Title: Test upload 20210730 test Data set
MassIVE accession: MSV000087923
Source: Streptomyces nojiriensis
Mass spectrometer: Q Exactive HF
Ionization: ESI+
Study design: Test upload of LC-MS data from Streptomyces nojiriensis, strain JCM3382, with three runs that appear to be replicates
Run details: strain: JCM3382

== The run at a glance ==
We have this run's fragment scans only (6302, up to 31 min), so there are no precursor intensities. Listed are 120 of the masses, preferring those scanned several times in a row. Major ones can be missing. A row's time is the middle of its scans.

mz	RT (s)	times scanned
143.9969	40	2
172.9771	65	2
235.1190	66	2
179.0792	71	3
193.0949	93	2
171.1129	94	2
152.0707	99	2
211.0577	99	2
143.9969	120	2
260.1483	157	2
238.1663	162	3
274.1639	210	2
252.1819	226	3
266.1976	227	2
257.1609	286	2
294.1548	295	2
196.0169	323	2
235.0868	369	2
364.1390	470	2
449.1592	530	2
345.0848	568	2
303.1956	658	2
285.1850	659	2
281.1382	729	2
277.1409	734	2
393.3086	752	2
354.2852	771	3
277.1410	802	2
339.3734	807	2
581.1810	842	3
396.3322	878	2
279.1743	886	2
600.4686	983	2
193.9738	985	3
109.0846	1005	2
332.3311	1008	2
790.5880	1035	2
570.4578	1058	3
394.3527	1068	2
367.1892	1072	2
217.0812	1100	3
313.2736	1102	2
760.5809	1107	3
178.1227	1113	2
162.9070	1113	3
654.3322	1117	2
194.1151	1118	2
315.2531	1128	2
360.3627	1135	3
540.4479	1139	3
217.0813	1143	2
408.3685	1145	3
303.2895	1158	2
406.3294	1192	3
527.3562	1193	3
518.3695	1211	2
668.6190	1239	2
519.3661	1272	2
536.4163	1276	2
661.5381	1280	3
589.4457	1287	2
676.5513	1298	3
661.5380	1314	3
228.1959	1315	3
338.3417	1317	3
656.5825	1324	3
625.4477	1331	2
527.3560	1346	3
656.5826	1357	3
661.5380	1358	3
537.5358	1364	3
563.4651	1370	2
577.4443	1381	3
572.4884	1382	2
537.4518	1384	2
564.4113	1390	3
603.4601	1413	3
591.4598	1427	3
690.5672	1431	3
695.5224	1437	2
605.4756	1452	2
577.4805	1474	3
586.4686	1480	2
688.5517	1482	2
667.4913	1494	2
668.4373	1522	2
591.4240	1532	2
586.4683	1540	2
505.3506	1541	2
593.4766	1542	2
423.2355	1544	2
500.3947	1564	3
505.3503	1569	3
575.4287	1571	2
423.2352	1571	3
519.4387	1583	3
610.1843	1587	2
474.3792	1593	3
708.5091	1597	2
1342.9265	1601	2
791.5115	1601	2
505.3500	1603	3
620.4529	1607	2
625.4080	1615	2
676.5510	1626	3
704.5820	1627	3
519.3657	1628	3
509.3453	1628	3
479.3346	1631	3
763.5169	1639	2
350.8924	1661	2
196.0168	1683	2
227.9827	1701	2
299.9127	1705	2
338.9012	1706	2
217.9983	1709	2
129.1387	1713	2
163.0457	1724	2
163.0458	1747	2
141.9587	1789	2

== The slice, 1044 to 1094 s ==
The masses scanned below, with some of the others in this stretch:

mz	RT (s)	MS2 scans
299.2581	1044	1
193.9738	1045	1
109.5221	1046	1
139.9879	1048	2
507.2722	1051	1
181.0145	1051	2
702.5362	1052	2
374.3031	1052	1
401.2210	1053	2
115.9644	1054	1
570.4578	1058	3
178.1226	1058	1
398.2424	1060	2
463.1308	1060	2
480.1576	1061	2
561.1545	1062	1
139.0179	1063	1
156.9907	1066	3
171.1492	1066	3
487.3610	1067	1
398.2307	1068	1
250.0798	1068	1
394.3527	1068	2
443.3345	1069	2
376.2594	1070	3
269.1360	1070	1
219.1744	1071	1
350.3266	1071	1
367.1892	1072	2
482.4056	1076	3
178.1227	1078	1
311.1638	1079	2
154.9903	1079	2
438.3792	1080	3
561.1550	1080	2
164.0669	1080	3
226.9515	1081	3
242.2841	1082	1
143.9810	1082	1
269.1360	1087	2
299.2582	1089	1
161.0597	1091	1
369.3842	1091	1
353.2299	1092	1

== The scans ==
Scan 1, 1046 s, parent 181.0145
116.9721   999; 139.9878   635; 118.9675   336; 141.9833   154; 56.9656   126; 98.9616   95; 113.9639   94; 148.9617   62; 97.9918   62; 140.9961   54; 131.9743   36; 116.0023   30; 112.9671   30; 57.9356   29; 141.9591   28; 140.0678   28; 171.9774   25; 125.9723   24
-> Likely inorganic or metal-containing ion. Estimated probability 0.80.

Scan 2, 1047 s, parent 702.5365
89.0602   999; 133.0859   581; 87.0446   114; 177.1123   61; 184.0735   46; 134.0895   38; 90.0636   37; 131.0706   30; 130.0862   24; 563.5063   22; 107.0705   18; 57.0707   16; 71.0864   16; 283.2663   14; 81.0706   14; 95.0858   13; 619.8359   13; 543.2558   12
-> Tentative composition C35H76NO12+. Estimated probability 0.58.
Ranked candidates for C35H72O12 [M+NH4]+:
- CCCCCCCCCCCCCOCCOCCOCCOCCOCCOCCOCCOCCOCCOCCOCCO, p=0.41
- none of these, p=0.59
Fragment ions:
- 87.0446: C4H7O2+
- 89.0602: C4H9O2+
- 133.0859: C6H13O3+
- 177.1123: C8H17O4+

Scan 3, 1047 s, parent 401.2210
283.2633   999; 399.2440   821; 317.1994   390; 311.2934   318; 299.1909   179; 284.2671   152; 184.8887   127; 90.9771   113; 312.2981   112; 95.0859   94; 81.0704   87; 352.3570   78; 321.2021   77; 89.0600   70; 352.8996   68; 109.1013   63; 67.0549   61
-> Fragments with one fitting formula: 109.1013 C8H13+, 95.0859 C7H11+, 89.0600 C4H9O2+, 81.0704 C6H9+.

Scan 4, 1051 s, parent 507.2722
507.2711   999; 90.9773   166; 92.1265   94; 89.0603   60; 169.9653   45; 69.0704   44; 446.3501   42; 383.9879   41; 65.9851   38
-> Fragments with one fitting formula: 89.0603 C4H9O2+, 69.0704 C5H9+.

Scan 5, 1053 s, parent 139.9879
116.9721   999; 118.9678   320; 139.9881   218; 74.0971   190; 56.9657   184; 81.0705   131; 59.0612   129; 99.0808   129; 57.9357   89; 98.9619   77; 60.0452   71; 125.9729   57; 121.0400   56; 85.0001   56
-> Likely inorganic or metal-containing ion. Estimated probability 0.80.

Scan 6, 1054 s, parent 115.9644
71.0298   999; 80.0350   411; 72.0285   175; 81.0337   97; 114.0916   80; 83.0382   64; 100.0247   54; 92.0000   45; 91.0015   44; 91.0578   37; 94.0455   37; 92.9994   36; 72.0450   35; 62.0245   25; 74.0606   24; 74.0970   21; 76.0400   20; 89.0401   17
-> Unknown.

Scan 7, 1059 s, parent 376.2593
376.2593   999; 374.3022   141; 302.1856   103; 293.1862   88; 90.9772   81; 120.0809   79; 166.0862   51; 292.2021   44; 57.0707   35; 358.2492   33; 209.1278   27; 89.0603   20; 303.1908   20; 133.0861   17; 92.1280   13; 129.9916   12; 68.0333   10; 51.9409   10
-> Tentative composition C21H34N3O3+.

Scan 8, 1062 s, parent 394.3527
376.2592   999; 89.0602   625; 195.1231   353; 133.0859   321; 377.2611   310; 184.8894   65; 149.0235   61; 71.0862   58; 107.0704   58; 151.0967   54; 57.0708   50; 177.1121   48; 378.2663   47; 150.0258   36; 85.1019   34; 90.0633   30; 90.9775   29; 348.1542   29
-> C21H48NO5+; most likely C21H44O5 as [M+NH4]+. No structure assigned. Much of the strong signal is not assigned to this ion.

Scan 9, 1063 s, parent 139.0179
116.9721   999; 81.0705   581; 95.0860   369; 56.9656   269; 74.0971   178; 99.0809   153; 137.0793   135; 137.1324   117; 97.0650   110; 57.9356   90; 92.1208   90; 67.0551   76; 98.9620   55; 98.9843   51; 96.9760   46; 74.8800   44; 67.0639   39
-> Unassigned.

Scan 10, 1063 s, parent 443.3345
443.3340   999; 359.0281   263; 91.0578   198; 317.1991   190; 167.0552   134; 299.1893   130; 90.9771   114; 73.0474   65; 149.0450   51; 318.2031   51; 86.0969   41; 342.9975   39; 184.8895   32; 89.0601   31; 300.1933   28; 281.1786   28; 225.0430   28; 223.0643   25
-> Fragments with one fitting formula: 149.0450 C5H9O5+, 89.0601 C4H9O2+, 86.0969 C5H12N+.

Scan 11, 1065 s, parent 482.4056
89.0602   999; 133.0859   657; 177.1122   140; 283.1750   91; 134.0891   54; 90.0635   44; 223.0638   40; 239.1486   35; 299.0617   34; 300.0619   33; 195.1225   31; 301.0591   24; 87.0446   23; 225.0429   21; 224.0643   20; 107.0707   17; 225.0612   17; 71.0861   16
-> C25H56NO7+; most likely C25H52O7 as [M+NH4]+. No structure assigned. Estimated probability 0.90. Class: Organooxygen compounds.
Ranked candidates for C25H52O7 [M+NH4]+:
- CCCCCCCCCCCCCOCCOCCOCCOCCOCCOCCO, p=0.28
- CCCCCCCCCCCC(C)OCCOCCOCCOCCOCCOCCO (in silico), p=0.06
- none of these, p=0.66
Fragment ions:
- 283.1750: C12H27O7+

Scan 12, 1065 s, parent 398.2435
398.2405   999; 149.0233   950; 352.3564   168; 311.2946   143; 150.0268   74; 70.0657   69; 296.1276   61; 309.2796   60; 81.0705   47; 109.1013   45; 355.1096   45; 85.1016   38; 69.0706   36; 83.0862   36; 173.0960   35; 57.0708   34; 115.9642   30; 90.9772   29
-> Fragments with one fitting formula: 149.0233 C8H5O3+, 70.0657 C4H8N+.

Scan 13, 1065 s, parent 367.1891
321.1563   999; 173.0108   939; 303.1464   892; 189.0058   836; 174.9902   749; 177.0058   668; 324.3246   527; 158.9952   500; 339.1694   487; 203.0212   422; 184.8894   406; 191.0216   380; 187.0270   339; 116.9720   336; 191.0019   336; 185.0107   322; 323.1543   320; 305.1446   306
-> Unknown.

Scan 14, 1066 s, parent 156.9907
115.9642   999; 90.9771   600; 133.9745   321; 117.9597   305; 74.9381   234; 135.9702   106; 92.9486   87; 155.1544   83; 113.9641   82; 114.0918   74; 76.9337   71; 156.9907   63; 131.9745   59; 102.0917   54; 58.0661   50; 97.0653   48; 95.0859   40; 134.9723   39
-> No confident match or formula.

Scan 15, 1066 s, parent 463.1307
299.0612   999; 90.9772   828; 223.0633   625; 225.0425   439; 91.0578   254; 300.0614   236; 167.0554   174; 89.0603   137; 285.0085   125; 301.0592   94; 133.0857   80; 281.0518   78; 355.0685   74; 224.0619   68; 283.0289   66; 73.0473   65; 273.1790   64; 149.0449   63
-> Likely siloxane background ion. Estimated probability 0.99.

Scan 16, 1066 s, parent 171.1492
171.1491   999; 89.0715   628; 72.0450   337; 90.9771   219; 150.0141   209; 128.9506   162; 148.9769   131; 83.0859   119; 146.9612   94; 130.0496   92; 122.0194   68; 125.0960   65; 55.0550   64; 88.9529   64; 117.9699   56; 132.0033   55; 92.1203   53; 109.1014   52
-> C9H19N2O+; most likely C9H18N2O as [M+H]+. No structure assigned. Estimated probability 0.93.
Fragment ions:
- 55.0550: C4H7+
- 72.0450: C3H6NO+
- 83.0859: C6H11+
- 89.0715: C3H9N2O+
- 109.1014: C8H13+
- 125.0960: C8H13O+
- 171.1491: C9H19N2O+ (precursor)

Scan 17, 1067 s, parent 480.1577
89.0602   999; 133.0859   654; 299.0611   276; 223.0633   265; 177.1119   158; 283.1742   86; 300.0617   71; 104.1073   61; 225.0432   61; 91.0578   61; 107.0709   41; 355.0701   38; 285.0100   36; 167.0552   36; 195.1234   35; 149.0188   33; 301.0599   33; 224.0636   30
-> Fragments with one fitting formula: 133.0859 C6H13O3+, 104.1073 C5H14NO+, 89.0602 C4H9O2+.

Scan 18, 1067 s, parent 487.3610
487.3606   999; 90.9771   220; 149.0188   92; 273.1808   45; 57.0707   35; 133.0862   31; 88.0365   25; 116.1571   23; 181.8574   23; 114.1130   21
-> The ion is C25H52NaO7+. This ion alone may not settle the call.

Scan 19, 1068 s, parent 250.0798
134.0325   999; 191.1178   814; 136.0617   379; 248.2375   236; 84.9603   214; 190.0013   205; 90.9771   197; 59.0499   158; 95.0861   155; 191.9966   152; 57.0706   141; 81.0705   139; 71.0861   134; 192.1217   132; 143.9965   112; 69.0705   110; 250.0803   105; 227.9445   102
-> Fragments with one fitting formula: 71.0861 C5H11+, 69.0705 C5H9+.

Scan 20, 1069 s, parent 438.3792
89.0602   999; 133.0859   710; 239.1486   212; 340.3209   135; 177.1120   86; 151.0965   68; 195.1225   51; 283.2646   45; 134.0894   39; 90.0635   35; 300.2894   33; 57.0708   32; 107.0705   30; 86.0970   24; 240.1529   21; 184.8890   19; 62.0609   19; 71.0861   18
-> C23H52NO6+; most likely C23H48O6 as [M+NH4]+. No structure assigned. Estimated probability 0.89. Class: Organooxygen compounds.
Ranked candidates for C23H48O6 [M+NH4]+:
- 2-[2-[2-[2-(2-tridecoxyethoxy)ethoxy]ethoxy]ethoxy]ethanol, CCCCCCCCCCCCCOCCOCCOCCOCCOCCO, p=0.13
- CCCCCCCCCCCC(C)OCCOCCOCCOCCOCCO (in silico), p=0.08
- CCCCCCCC(CCCCC)OCCOCCOCCOCCOCCO, p=0.03
- none of these, p=0.76
Fragment ions:
- 151.0965: C6H15O4+
- 195.1225: C8H19O5+
- 239.1486: C10H23O6+
- 340.3209: C21H42NO2+

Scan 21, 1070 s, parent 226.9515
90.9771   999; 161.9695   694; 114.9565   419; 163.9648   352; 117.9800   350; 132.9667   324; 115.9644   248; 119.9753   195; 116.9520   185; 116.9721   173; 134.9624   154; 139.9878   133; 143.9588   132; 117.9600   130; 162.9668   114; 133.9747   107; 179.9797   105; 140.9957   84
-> Likely salt cluster ion. Estimated probability 0.80.

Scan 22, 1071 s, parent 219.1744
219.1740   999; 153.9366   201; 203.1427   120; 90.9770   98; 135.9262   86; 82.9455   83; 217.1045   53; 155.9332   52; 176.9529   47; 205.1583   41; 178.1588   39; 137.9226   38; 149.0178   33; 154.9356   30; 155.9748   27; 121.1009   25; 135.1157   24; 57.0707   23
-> Tentative composition C15H23O+. This spectrum alone may not be enough to confirm it.

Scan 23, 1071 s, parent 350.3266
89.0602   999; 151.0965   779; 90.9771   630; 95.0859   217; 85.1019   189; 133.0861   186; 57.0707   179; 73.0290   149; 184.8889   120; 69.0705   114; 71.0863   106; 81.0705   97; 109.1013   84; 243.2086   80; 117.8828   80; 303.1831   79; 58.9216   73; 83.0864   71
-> C19H44NO4+; most likely C19H40O4 as [M+NH4]+. No structure assigned. Estimated probability 0.89.
Ranked candidates for C19H40O4 [M+NH4]+:
- 2-[2-(2-tridecoxyethoxy)ethoxy]ethanol, CCCCCCCCCCCCCOCCOCCOCCO, p=0.50
- 2-[2-(2-tridecan-2-yloxyethoxy)ethoxy]ethanol, CCCCCCCCCCCC(C)OCCOCCOCCO, p=0.09
- none of these, p=0.41
Fragment ions:
- 57.0707: C4H9+
- 69.0705: C5H9+
- 71.0863: C5H11+
- 73.0290: C3H5O2+
- 81.0705: C6H9+
- 83.0864: C6H11+
- 85.1019: C6H13+
- 95.0859: C7H11+
- 109.1013: C8H13+
- 151.0965: C6H15O4+

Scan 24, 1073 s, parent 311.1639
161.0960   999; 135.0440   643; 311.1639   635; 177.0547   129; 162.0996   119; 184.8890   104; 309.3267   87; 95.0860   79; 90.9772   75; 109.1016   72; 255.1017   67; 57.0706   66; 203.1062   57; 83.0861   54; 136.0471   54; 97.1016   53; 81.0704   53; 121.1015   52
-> C20H22O3, [M+H]+: Avobenzone or an isomer (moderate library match). c1cc(C(=O)CC(=O)c2ccc(OC)cc2)ccc1C(C)(C)C.
Fragment ions:
- 95.0860: C7H11+
- 97.1016: C7H13+
- 109.1016: C8H13+
- 121.1015: C9H13+
- 135.0440: C8H7O2+
- 161.0960: C11H13O+
- 177.0547: C10H9O3+
- 203.1062: C13H15O2+
- 255.1017: C16H15O3+
- 311.1639: C20H23O3+ (precursor)

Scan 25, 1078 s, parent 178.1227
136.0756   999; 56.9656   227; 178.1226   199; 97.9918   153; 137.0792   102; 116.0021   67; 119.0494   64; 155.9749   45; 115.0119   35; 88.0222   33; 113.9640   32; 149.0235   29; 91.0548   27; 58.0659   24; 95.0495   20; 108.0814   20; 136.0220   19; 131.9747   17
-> The ion is C11H16NO+. Estimated probability 1.00.
Fragment ions:
- 119.0494: C8H7O+
- 136.0756: C8H10NO+
- 178.1226: C11H16NO+ (precursor)

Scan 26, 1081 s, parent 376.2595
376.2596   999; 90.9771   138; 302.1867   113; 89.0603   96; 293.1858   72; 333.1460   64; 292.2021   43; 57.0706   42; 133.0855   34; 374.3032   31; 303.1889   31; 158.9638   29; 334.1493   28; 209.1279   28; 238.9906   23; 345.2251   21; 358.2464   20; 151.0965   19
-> Tentative composition C21H34N3O3+. Estimated probability 0.88. Class: Benzene and substituted derivatives.
Fragment ions:
- 57.0706: C4H9+
- 292.2021: C16H26N3O2+
- 293.1858: C16H25N2O3+
- 302.1867: C17H24N3O2+
- 376.2596: C21H34N3O3+ (precursor)

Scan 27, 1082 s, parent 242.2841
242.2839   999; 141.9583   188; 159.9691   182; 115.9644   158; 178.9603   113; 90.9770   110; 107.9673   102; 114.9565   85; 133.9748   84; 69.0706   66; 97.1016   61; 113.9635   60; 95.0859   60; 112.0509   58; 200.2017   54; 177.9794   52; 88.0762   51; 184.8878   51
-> Tentative composition C16H36N+. This spectrum alone may not be enough to confirm it.

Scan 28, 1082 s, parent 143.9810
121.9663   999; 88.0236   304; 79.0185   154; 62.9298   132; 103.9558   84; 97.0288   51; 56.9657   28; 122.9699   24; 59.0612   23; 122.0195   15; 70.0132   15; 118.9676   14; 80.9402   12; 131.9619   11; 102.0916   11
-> Unassigned.

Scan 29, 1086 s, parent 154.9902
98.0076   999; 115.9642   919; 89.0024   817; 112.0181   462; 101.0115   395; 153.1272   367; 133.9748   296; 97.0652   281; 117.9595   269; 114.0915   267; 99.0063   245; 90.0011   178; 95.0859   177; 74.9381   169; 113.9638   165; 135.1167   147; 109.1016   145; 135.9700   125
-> No annotation.

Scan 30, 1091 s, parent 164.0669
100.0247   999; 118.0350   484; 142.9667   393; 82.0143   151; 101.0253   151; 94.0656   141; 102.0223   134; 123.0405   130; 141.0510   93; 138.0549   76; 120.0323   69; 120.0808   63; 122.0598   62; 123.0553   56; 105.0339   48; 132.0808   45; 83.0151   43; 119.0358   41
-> Fragments with one fitting formula: 94.0656 C6H8N+.

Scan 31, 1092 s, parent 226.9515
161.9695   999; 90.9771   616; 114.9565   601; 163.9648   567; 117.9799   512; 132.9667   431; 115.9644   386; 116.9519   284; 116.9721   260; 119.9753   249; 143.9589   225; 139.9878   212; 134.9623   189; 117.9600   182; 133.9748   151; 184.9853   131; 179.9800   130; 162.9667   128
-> Likely salt cluster ion. Estimated probability 0.80.

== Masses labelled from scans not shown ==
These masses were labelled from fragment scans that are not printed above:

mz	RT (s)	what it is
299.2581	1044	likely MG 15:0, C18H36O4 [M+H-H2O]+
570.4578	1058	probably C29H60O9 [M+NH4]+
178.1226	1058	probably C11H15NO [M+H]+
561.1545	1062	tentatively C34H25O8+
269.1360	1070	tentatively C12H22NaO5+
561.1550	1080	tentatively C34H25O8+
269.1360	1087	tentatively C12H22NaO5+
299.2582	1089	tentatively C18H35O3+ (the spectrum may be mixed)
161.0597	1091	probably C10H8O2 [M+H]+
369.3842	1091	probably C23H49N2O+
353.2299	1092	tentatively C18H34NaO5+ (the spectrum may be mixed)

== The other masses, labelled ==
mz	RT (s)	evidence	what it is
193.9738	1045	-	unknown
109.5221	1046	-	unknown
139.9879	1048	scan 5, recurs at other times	probably an inorganic or metal-containing ion (perhaps background, or a peak's tail)
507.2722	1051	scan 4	unknown
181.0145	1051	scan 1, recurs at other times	probably an inorganic or metal-containing ion (perhaps background, or a peak's tail)
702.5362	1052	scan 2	tentatively C35H76NO12+
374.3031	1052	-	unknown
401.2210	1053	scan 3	unknown
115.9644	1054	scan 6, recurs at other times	unknown (perhaps background, or a peak's tail)
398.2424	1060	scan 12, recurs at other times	unknown (perhaps background, or a peak's tail)
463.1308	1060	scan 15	probably a siloxane background ion
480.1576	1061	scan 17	unknown
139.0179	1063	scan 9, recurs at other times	unknown (perhaps background, or a peak's tail)
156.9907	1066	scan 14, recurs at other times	unknown (perhaps background, or a peak's tail)
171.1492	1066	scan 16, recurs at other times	probably C9H18N2O [M+H]+ (perhaps background, or a peak's tail)
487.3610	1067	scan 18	probably C25H52NaO7+
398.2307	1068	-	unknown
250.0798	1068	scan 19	unknown
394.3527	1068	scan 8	probably C21H44O5 [M+NH4]+ (the spectrum may be mixed)
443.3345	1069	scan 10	unknown
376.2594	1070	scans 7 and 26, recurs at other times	tentatively C21H34N3O3+ (perhaps background, or a peak's tail)
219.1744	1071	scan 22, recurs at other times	tentatively C15H23O+ (perhaps background, or a peak's tail)
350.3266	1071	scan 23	probably C19H40O4 [M+NH4]+
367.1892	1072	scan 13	unknown
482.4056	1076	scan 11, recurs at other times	probably C25H52O7 [M+NH4]+ (perhaps background, or a peak's tail)
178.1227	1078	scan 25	C11H16NO+
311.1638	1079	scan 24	tentatively Avobenzone or an isomer, C20H22O3 [M+H]+
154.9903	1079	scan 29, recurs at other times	unknown (perhaps background, or a peak's tail)
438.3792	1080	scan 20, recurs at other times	probably C23H48O6 [M+NH4]+ (perhaps background, or a peak's tail)
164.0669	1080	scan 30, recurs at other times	unknown (perhaps background, or a peak's tail)
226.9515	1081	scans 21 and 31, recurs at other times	probably a salt cluster ion (perhaps background, or a peak's tail)
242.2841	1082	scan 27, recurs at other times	tentatively C16H36N+ (perhaps background, or a peak's tail)
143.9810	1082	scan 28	unknown